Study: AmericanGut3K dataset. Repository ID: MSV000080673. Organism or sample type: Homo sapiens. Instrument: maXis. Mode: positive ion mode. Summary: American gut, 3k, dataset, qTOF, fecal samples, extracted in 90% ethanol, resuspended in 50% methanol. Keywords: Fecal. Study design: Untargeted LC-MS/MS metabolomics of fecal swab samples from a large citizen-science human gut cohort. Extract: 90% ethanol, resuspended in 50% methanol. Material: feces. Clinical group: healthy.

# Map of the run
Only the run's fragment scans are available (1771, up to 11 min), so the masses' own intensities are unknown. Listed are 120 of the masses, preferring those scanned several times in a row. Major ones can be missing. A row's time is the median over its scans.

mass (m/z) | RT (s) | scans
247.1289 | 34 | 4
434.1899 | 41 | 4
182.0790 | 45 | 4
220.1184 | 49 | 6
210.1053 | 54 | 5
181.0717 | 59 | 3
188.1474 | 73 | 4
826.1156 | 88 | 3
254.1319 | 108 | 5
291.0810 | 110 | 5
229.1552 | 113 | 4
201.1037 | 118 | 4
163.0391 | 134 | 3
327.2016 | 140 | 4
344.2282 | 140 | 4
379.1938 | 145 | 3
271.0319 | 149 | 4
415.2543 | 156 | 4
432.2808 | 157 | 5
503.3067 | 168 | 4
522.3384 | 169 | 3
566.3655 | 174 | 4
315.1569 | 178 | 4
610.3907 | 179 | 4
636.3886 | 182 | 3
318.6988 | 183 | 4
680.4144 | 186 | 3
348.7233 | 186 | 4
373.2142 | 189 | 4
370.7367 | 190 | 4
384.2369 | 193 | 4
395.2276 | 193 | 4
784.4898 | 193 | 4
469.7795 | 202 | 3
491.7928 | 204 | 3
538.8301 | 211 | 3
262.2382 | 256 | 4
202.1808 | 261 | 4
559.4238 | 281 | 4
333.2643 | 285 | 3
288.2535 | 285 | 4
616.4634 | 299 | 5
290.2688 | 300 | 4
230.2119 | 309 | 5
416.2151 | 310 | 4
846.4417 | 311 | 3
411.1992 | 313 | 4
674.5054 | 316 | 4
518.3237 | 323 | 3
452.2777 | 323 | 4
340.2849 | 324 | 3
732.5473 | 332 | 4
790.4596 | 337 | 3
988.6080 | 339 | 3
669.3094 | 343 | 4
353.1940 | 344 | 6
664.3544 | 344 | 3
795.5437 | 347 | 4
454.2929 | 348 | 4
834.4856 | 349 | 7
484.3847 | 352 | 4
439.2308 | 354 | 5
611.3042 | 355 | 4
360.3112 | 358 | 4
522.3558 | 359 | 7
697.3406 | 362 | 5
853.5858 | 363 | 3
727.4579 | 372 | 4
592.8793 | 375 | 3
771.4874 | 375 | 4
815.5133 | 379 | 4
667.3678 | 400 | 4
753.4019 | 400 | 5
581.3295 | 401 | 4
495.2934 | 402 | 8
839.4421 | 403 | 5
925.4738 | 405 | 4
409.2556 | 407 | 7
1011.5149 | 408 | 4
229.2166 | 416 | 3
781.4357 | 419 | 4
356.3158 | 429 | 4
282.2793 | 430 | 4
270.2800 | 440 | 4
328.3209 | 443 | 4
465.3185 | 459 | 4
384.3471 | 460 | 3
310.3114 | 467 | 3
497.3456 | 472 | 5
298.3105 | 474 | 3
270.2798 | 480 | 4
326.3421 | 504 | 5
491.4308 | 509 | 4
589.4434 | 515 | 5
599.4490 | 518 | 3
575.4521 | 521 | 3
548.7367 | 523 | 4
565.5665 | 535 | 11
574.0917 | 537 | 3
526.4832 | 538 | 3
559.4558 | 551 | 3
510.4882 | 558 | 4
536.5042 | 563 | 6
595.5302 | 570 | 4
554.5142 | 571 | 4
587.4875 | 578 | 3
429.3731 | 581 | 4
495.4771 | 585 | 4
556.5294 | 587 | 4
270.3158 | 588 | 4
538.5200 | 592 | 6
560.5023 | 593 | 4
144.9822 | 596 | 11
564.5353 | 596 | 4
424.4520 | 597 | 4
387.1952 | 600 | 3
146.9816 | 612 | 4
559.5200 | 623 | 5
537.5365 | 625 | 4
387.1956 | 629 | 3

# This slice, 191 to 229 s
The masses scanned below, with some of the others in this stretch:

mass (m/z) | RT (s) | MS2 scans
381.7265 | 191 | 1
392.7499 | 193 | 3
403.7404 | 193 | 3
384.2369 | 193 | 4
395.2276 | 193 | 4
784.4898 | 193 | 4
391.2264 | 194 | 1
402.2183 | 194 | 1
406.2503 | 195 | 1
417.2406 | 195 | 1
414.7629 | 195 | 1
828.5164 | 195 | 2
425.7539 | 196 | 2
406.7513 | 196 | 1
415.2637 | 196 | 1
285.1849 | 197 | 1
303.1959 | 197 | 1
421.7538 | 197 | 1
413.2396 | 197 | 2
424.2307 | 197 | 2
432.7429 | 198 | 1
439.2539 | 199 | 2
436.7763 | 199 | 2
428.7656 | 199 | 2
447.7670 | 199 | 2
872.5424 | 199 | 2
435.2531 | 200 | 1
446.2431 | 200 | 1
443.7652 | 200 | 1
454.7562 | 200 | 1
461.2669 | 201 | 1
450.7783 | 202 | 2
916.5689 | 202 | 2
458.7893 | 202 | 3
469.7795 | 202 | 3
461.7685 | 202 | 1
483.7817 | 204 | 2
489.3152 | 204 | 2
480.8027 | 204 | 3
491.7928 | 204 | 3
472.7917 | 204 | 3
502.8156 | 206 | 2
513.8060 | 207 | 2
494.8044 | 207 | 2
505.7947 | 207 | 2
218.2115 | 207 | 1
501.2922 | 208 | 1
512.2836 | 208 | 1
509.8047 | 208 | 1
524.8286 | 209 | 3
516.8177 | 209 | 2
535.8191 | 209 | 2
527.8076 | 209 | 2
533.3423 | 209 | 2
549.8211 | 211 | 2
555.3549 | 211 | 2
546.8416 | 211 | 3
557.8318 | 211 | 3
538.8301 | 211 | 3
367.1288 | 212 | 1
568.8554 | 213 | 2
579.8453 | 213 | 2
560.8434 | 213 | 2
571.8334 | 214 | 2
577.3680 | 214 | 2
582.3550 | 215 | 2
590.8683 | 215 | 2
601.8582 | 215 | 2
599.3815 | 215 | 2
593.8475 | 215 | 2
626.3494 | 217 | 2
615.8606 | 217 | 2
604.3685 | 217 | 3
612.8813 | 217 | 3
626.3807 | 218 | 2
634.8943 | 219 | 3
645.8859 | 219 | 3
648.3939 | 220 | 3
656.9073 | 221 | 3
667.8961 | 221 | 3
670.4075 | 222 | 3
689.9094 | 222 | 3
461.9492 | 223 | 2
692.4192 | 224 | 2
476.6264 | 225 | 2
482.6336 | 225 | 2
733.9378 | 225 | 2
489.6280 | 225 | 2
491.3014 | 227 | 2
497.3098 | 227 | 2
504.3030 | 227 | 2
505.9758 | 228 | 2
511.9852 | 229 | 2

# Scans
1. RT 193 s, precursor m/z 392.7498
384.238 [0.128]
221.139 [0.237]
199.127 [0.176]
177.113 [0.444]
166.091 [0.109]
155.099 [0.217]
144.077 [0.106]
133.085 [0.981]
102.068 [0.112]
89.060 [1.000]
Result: Low-mass fragments fit 144.077 C5H10N3O2+, 89.060 C4H9O2+. Commonly read as 89.060 (polyethylene glycol unit), though other structures fit.

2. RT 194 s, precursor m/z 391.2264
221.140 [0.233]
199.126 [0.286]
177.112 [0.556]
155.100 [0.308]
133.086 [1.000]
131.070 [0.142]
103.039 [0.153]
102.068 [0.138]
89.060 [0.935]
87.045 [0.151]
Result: Likely magnesium adduct ion: MgC14H36N2O7Na+. Confidence 0.58.

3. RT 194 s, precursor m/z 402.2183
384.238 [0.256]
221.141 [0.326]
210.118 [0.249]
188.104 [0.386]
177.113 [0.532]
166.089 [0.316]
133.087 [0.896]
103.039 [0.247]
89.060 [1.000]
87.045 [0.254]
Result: Likely magnesium adduct ion: MgC12H34N4O9+. Confidence 0.68.

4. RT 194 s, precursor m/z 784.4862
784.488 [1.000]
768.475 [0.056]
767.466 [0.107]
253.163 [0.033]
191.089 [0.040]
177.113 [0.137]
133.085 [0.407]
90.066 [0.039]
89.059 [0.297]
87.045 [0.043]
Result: Low-mass fragments fit 89.059 C4H9O2+. Commonly read as 89.059 (polyethylene glycol unit), though other structures fit.

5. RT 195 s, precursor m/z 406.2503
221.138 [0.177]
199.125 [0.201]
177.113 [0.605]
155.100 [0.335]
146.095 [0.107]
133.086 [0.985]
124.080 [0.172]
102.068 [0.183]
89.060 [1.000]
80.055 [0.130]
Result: Low-mass fragments fit 89.060 C4H9O2+. Commonly read as 89.060 (polyethylene glycol unit), though other structures fit.

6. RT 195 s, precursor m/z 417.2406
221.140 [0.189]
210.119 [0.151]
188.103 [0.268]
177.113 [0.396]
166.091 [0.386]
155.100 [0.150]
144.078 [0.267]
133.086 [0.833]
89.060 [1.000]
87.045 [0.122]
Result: Low-mass fragments fit 89.060 C4H9O2+, 87.045 C4H7O2+. Commonly read as 89.060 (polyethylene glycol unit), though other structures fit.

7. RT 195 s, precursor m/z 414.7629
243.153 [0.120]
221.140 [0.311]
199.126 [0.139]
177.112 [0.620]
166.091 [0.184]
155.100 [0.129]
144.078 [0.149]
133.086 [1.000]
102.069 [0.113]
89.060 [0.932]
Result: Low-mass fragments fit 89.060 C4H9O2+. Commonly read as 89.060 (polyethylene glycol unit), though other structures fit.

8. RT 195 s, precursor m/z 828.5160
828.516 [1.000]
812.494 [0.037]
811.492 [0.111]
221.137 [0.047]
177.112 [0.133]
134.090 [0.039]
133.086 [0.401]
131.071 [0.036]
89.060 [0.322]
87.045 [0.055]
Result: [M+NH4]+ of C36H74O19; best candidate, uncertain: OCCOCCOCCOCCOCCOCCOCCOCCOCCOCCOCCOCCOCCOCCOCCOCCOCCOCCO. Confidence 0.64. Class: Organooxygen compounds.
Peaks: m/z 87.045 C4H7O2+; m/z 89.060 C4H9O2+; m/z 131.071 C6H11O3+; m/z 811.492 C36H75O19+ (NH3 lost); m/z 828.516 precursor
Structure candidates for C36H74O19 [M+NH4]+, most likely first: OCCOCCOCCOCCOCCOCCOCCOCCOCCOCCOCCOCCOCCOCCOCCOCCOCCOCCO 0.64; not listed 0.36

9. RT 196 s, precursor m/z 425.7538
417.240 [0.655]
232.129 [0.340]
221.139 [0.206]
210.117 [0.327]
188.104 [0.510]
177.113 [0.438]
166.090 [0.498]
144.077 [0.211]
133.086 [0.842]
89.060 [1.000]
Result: Low-mass fragments fit 89.060 C4H9O2+. Commonly read as 89.060 (polyethylene glycol unit), though other structures fit.

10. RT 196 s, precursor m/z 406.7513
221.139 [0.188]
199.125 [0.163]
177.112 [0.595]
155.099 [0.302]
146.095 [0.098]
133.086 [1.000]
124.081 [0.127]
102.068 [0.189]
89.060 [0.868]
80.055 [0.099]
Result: Low-mass fragments fit 89.060 C4H9O2+. Commonly read as 89.060 (polyethylene glycol unit), though other structures fit.

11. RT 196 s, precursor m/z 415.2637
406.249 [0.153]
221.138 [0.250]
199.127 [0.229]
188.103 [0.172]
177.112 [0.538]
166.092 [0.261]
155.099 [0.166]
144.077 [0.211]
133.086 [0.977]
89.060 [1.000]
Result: Low-mass fragments fit 144.077 C5H10N3O2+, 89.060 C4H9O2+. Commonly read as 89.060 (polyethylene glycol unit), though other structures fit.

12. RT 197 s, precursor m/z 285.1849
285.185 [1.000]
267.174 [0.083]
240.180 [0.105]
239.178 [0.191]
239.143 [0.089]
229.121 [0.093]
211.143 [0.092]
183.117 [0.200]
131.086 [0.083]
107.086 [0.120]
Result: Composition C19H25O2+; not identified further.

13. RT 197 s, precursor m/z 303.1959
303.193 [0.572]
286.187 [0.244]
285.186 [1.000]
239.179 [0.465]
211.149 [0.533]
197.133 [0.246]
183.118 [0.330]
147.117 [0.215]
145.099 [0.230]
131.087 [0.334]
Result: Losses from the precursor: H2O to 285.186. Low-mass fragments fit 147.117 C11H15+.

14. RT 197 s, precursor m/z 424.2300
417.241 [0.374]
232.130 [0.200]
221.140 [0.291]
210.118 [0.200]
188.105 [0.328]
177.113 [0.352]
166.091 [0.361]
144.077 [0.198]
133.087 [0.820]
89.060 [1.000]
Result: Likely magnesium adduct ion: MgC16H37N4O5Cl+. Confidence 0.66.

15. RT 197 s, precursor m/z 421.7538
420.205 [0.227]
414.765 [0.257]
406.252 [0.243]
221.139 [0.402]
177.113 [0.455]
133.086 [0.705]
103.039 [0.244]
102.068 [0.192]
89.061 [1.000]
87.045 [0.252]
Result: Low-mass fragments fit 103.039 C4H7O3+, 87.045 C4H7O2+.

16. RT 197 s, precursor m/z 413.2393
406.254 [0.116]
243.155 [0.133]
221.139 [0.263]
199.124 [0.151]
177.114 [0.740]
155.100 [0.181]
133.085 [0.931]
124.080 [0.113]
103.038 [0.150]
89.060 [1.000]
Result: Likely magnesium adduct ion: MgC15H39N3O6S+. Confidence 0.61.

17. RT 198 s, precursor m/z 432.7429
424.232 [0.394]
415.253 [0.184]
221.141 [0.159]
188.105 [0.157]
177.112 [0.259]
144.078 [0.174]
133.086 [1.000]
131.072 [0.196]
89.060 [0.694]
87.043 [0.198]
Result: Low-mass fragments fit 89.060 C4H9O2+. Commonly read as 89.060 (polyethylene glycol unit), though other structures fit.

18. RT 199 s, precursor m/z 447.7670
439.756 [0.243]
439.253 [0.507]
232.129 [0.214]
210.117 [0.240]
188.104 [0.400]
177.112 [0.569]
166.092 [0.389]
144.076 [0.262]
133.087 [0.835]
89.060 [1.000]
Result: Low-mass fragments fit 89.060 C4H9O2+. Commonly read as 89.060 (polyethylene glycol unit), though other structures fit.

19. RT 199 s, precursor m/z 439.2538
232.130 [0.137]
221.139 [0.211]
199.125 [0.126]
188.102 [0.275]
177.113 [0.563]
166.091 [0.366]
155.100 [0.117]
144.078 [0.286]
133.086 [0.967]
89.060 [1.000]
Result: Tentative composition C20H39O10+. Another ion of the same compound would help confirm this. Confidence 0.62.
Peaks: m/z 89.060 C4H9O2+; m/z 221.139 C10H21O5+

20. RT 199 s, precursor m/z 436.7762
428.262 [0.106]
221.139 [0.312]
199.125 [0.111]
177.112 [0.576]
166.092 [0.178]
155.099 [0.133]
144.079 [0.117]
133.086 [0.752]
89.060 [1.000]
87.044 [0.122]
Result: Low-mass fragments fit 89.060 C4H9O2+, 87.044 C4H7O2+. Commonly read as 89.060 (polyethylene glycol unit), though other structures fit.

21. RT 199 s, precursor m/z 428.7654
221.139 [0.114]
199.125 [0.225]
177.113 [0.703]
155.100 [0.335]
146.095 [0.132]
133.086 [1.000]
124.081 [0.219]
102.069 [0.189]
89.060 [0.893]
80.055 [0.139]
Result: Low-mass fragments fit 89.060 C4H9O2+. Commonly read as 89.060 (polyethylene glycol unit), though other structures fit.

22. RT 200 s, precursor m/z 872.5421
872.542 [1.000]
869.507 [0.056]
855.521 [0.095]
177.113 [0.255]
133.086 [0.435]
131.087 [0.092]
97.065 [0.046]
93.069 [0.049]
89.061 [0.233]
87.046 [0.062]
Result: [M+NH4]+ of C38H78O20, probably OCCOCCOCCOCCOCCOCCOCCOCCOCCOCCOCCOCCOCCOCCOCCOCCOCCOCCOCCO. Confidence 0.72. Class: Organooxygen compounds.
Peaks: m/z 93.069 C7H9+; m/z 97.065 C6H9O+; m/z 131.087 C10H11+; m/z 872.542 precursor
Structure candidates for C38H78O20 [M+NH4]+, most likely first: OCCOCCOCCOCCOCCOCCOCCOCCOCCOCCOCCOCCOCCOCCOCCOCCOCCOCCOCCO 0.72; not listed 0.28

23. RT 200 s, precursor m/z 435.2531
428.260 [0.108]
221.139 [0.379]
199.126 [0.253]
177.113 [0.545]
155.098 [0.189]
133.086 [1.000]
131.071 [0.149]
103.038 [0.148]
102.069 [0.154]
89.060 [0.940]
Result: Low-mass fragments fit 131.071 C6H11O3+, 89.060 C4H9O2+. Commonly read as 89.060 (polyethylene glycol unit), though other structures fit.

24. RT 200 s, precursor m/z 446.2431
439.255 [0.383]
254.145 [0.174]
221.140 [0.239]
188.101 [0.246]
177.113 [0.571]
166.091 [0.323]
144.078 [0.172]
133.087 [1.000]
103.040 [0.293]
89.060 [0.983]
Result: Likely magnesium adduct ion: MgC14H38N4O10+. Confidence 0.69.

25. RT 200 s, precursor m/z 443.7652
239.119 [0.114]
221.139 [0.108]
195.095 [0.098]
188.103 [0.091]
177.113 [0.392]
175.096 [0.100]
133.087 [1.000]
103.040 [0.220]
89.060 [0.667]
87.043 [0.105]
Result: Low-mass fragments fit 89.060 C4H9O2+. Commonly read as 89.060 (polyethylene glycol unit), though other structures fit.

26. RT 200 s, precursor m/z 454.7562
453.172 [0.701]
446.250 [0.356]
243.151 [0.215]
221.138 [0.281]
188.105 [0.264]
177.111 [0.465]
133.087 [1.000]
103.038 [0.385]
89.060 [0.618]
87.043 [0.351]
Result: Low-mass fragments fit 89.060 C4H9O2+. Commonly read as 89.060 (polyethylene glycol unit), though other structures fit.

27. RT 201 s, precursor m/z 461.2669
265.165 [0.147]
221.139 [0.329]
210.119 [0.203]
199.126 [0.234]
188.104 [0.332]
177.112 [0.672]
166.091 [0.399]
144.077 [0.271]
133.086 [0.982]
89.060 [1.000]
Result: Low-mass fragments fit 144.077 C5H10N3O2+, 89.060 C4H9O2+. Commonly read as 89.060 (polyethylene glycol unit), though other structures fit.

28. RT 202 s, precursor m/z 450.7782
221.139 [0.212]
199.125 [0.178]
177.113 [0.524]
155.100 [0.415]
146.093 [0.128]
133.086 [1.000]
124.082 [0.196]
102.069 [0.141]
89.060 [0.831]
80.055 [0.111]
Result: Low-mass fragments fit 89.060 C4H9O2+. Commonly read as 89.060 (polyethylene glycol unit), though other structures fit.

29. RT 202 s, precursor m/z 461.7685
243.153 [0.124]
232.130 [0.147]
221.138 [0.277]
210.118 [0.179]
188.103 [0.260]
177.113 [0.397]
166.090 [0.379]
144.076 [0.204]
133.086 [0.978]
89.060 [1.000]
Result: Low-mass fragments fit 89.060 C4H9O2+. Commonly read as 89.060 (polyethylene glycol unit), though other structures fit.

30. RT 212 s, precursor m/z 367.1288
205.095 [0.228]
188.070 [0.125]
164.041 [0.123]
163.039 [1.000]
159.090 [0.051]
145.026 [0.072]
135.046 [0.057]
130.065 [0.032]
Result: [M+H]+ of C20H18N2O5, probably N-Caffeoyltryptophan, O=C(C=Cc1ccc(O)c(O)c1)NC(Cc1c[nH]c2ccccc12)C(=O)O. Confidence 0.75. Class: Carboxylic acids and derivatives.
Peaks: m/z 163.039 C9H7O3+ caffeoyl acylium; m/z 188.070 C11H10NO2+ from *C(Cc1c[nH]c2ccccc12)C(=O)O
Structure candidates for C20H18N2O5 [M+H]+, most likely first: N-Caffeoyltryptophan, O=C(C=Cc1ccc(O)c(O)c1)NC(Cc1c[nH]c2ccccc12)C(=O)O 0.75; NC(Cc1c[nH]c2ccccc12)C(=O)OC(=O)C=Cc1ccc(O)c(O)c1 0.03; not listed 0.22

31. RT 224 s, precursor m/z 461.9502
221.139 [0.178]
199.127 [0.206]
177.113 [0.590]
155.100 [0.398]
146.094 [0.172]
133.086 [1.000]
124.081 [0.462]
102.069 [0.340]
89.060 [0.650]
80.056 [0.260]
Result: Low-mass fragments fit 89.060 C4H9O2+. Commonly read as 89.060 (polyethylene glycol unit), though other structures fit.

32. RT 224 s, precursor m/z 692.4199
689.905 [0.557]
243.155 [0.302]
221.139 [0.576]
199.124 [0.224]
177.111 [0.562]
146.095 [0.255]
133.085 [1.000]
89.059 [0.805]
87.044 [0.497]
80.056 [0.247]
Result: Tentative composition C34H62NO13+. This scan alone may not settle the call.

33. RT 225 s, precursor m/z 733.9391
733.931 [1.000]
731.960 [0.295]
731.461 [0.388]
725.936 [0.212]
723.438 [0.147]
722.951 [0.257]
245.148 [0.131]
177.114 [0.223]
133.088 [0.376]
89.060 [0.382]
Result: Low-mass fragments fit 89.060 C4H9O2+. Commonly read as 89.060 (polyethylene glycol unit), though other structures fit.

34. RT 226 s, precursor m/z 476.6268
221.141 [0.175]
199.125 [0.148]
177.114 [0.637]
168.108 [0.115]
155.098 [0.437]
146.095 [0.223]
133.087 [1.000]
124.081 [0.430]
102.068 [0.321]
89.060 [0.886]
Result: Low-mass fragments fit 89.060 C4H9O2+. Commonly read as 89.060 (polyethylene glycol unit), though other structures fit.

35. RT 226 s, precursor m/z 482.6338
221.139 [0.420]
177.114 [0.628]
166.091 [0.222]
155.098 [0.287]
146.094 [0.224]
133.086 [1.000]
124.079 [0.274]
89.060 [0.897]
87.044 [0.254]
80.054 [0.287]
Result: Low-mass fragments fit 89.060 C4H9O2+, 87.044 C4H7O2+. Commonly read as 89.060 (polyethylene glycol unit), though other structures fit.

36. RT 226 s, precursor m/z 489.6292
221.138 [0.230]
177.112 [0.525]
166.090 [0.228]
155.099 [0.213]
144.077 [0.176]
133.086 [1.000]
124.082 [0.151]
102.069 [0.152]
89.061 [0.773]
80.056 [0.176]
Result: Low-mass fragments fit 144.077 C5H10N3O2+, 89.061 C4H9O2+. Commonly read as 89.061 (polyethylene glycol unit), though other structures fit.

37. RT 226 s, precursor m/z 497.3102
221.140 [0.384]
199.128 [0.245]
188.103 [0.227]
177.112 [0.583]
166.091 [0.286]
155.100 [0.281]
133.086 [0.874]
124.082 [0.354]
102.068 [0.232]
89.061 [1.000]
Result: Tentative composition C27H45O8+. This scan alone may not settle the call.

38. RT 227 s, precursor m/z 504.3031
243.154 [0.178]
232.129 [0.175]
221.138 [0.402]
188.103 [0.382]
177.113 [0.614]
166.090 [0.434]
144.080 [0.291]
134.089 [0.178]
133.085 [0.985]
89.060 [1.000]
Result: Composition C21H46NO12+; not identified further. This scan alone may not settle the call.

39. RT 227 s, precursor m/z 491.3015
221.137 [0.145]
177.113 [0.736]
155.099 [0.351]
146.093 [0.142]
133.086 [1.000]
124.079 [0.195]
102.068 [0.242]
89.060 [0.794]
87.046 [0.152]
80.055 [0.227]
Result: Tentative composition C28H43O7+. This scan alone may not settle the call. Confidence 0.76.

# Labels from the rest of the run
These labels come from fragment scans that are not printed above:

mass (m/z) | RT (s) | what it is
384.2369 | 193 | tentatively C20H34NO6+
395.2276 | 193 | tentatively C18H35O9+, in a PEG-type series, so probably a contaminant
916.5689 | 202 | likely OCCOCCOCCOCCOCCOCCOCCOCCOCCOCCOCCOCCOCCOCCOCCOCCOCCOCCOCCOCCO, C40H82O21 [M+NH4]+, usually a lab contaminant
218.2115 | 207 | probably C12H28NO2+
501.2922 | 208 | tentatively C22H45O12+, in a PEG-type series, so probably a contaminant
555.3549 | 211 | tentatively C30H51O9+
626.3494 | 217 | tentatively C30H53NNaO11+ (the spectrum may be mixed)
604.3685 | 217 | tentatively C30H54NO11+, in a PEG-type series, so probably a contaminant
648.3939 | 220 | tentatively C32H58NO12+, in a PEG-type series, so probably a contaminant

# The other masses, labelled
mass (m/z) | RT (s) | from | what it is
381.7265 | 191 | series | likely a PEG-type polymer or detergent, one of a series 44.026 Da apart in neutral mass
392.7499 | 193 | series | likely a PEG-type polymer or detergent, one of a series 44.026 Da apart in neutral mass
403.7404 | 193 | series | likely a PEG-type polymer or detergent, one of a series 44.026 Da apart in neutral mass
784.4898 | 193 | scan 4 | unlabelled
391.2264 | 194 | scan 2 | probably a magnesium adduct ion, in a PEG-type series, so probably a contaminant
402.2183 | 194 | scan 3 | probably a magnesium adduct ion, in a PEG-type series, so probably a contaminant
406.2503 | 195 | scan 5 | unlabelled
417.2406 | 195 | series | likely a PEG-type polymer or detergent, one of a series 44.026 Da apart in neutral mass
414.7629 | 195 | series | likely a PEG-type polymer or detergent, one of a series 44.026 Da apart in neutral mass
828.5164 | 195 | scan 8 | tentatively OCCOCCOCCOCCOCCOCCOCCOCCOCCOCCOCCOCCOCCOCCOCCOCCOCCOCCO, C36H74O19 [M+NH4]+, usually a lab contaminant
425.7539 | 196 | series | likely a PEG-type polymer or detergent, one of a series 44.026 Da apart in neutral mass
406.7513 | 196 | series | likely a PEG-type polymer or detergent, one of a series 44.026 Da apart in neutral mass
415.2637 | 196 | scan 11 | unlabelled
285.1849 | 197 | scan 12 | probably C19H25O2+
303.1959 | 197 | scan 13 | unlabelled
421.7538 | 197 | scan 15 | unlabelled
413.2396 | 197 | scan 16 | probably a magnesium adduct ion, in a PEG-type series, so probably a contaminant
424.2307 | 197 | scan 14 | probably a magnesium adduct ion, in a PEG-type series, so probably a contaminant
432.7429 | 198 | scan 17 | unlabelled
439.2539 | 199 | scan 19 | tentatively C20H39O10+, in a PEG-type series, so probably a contaminant
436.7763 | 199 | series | likely a PEG-type polymer or detergent, one of a series 44.026 Da apart in neutral mass
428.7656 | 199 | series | likely a PEG-type polymer or detergent, one of a series 44.026 Da apart in neutral mass
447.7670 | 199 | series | likely a PEG-type polymer or detergent, one of a series 44.026 Da apart in neutral mass
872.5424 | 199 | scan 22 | likely OCCOCCOCCOCCOCCOCCOCCOCCOCCOCCOCCOCCOCCOCCOCCOCCOCCOCCOCCO, C38H78O20 [M+NH4]+, usually a lab contaminant
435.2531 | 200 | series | likely a PEG-type polymer or detergent, one of a series 44.026 Da apart in neutral mass
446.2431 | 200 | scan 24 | probably a magnesium adduct ion, in a PEG-type series, so probably a contaminant
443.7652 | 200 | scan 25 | unlabelled
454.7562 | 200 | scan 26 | unlabelled
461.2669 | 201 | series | likely a PEG-type polymer or detergent, one of a series 44.026 Da apart in neutral mass
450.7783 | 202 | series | likely a PEG-type polymer or detergent, one of a series 44.026 Da apart in neutral mass
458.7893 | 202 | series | likely a PEG-type polymer or detergent, one of a series 44.026 Da apart in neutral mass
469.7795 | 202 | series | likely a PEG-type polymer or detergent, one of a series 44.026 Da apart in neutral mass
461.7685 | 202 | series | likely a PEG-type polymer or detergent, one of a series 44.026 Da apart in neutral mass
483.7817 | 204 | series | likely a PEG-type polymer or detergent, one of a series 44.026 Da apart in neutral mass
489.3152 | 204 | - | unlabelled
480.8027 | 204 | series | likely a PEG-type polymer or detergent, one of a series 44.026 Da apart in neutral mass
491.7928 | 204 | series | likely a PEG-type polymer or detergent, one of a series 44.026 Da apart in neutral mass
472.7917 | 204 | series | likely a PEG-type polymer or detergent, one of a series 44.026 Da apart in neutral mass
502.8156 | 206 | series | likely a PEG-type polymer or detergent, one of a series 44.026 Da apart in neutral mass
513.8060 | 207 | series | likely a PEG-type polymer or detergent, one of a series 44.026 Da apart in neutral mass
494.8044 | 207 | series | likely a PEG-type polymer or detergent, one of a series 44.026 Da apart in neutral mass
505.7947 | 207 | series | likely a PEG-type polymer or detergent, one of a series 44.026 Da apart in neutral mass
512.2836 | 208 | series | likely a PEG-type polymer or detergent, one of a series 44.026 Da apart in neutral mass
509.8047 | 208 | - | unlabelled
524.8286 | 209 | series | likely a PEG-type polymer or detergent, one of a series 44.026 Da apart in neutral mass
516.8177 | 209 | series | likely a PEG-type polymer or detergent, one of a series 44.026 Da apart in neutral mass
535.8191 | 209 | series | likely a PEG-type polymer or detergent, one of a series 44.026 Da apart in neutral mass
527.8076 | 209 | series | likely a PEG-type polymer or detergent, one of a series 44.026 Da apart in neutral mass
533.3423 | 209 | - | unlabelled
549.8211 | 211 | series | likely a PEG-type polymer or detergent, one of a series 44.026 Da apart in neutral mass
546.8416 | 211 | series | likely a PEG-type polymer or detergent, one of a series 44.026 Da apart in neutral mass
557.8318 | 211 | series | likely a PEG-type polymer or detergent, one of a series 44.026 Da apart in neutral mass
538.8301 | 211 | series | likely a PEG-type polymer or detergent, one of a series 44.026 Da apart in neutral mass
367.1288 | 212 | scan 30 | likely N-Caffeoyltryptophan, C20H18N2O5 [M+H]+
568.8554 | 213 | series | likely a PEG-type polymer or detergent, one of a series 44.026 Da apart in neutral mass
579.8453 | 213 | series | likely a PEG-type polymer or detergent, one of a series 44.026 Da apart in neutral mass
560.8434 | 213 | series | likely a PEG-type polymer or detergent, one of a series 44.026 Da apart in neutral mass
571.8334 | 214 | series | likely a PEG-type polymer or detergent, one of a series 44.026 Da apart in neutral mass
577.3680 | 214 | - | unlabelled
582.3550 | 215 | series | likely a PEG-type polymer or detergent, one of a series 44.026 Da apart in neutral mass
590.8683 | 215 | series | likely a PEG-type polymer or detergent, one of a series 44.026 Da apart in neutral mass
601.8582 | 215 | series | likely a PEG-type polymer or detergent, one of a series 44.026 Da apart in neutral mass
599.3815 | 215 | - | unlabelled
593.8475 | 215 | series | likely a PEG-type polymer or detergent, one of a series 44.026 Da apart in neutral mass
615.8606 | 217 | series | likely a PEG-type polymer or detergent, one of a series 44.026 Da apart in neutral mass
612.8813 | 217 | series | likely a PEG-type polymer or detergent, one of a series 44.026 Da apart in neutral mass
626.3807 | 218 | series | likely a PEG-type polymer or detergent, one of a series 44.026 Da apart in neutral mass
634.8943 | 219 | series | likely a PEG-type polymer or detergent, one of a series 44.026 Da apart in neutral mass
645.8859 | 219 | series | likely a PEG-type polymer or detergent, one of a series 44.026 Da apart in neutral mass
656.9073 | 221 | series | likely a PEG-type polymer or detergent, one of a series 44.026 Da apart in neutral mass
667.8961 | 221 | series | likely a PEG-type polymer or detergent, one of a series 44.026 Da apart in neutral mass
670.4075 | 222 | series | likely a PEG-type polymer or detergent, one of a series 44.026 Da apart in neutral mass
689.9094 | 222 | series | likely a PEG-type polymer or detergent, one of a series 44.026 Da apart in neutral mass
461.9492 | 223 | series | likely a PEG-type polymer or detergent, one of a series 44.026 Da apart in neutral mass
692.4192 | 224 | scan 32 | tentatively C34H62NO13+, in a PEG-type series, so probably a contaminant
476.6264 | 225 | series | likely a PEG-type polymer or detergent, one of a series 44.026 Da apart in neutral mass
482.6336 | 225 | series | likely a PEG-type polymer or detergent, one of a series 44.026 Da apart in neutral mass
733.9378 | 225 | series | likely a PEG-type polymer or detergent, one of a series 44.026 Da apart in neutral mass
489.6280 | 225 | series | likely a PEG-type polymer or detergent, one of a series 44.026 Da apart in neutral mass
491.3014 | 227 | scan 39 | tentatively C28H43O7+, in a PEG-type series, so probably a contaminant
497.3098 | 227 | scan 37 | tentatively C27H45O8+, in a PEG-type series, so probably a contaminant
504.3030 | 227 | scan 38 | probably C21H46NO12+, in a PEG-type series, so probably a contaminant
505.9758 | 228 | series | likely a PEG-type polymer or detergent, one of a series 44.026 Da apart in neutral mass
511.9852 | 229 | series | likely a PEG-type polymer or detergent, one of a series 44.026 Da apart in neutral mass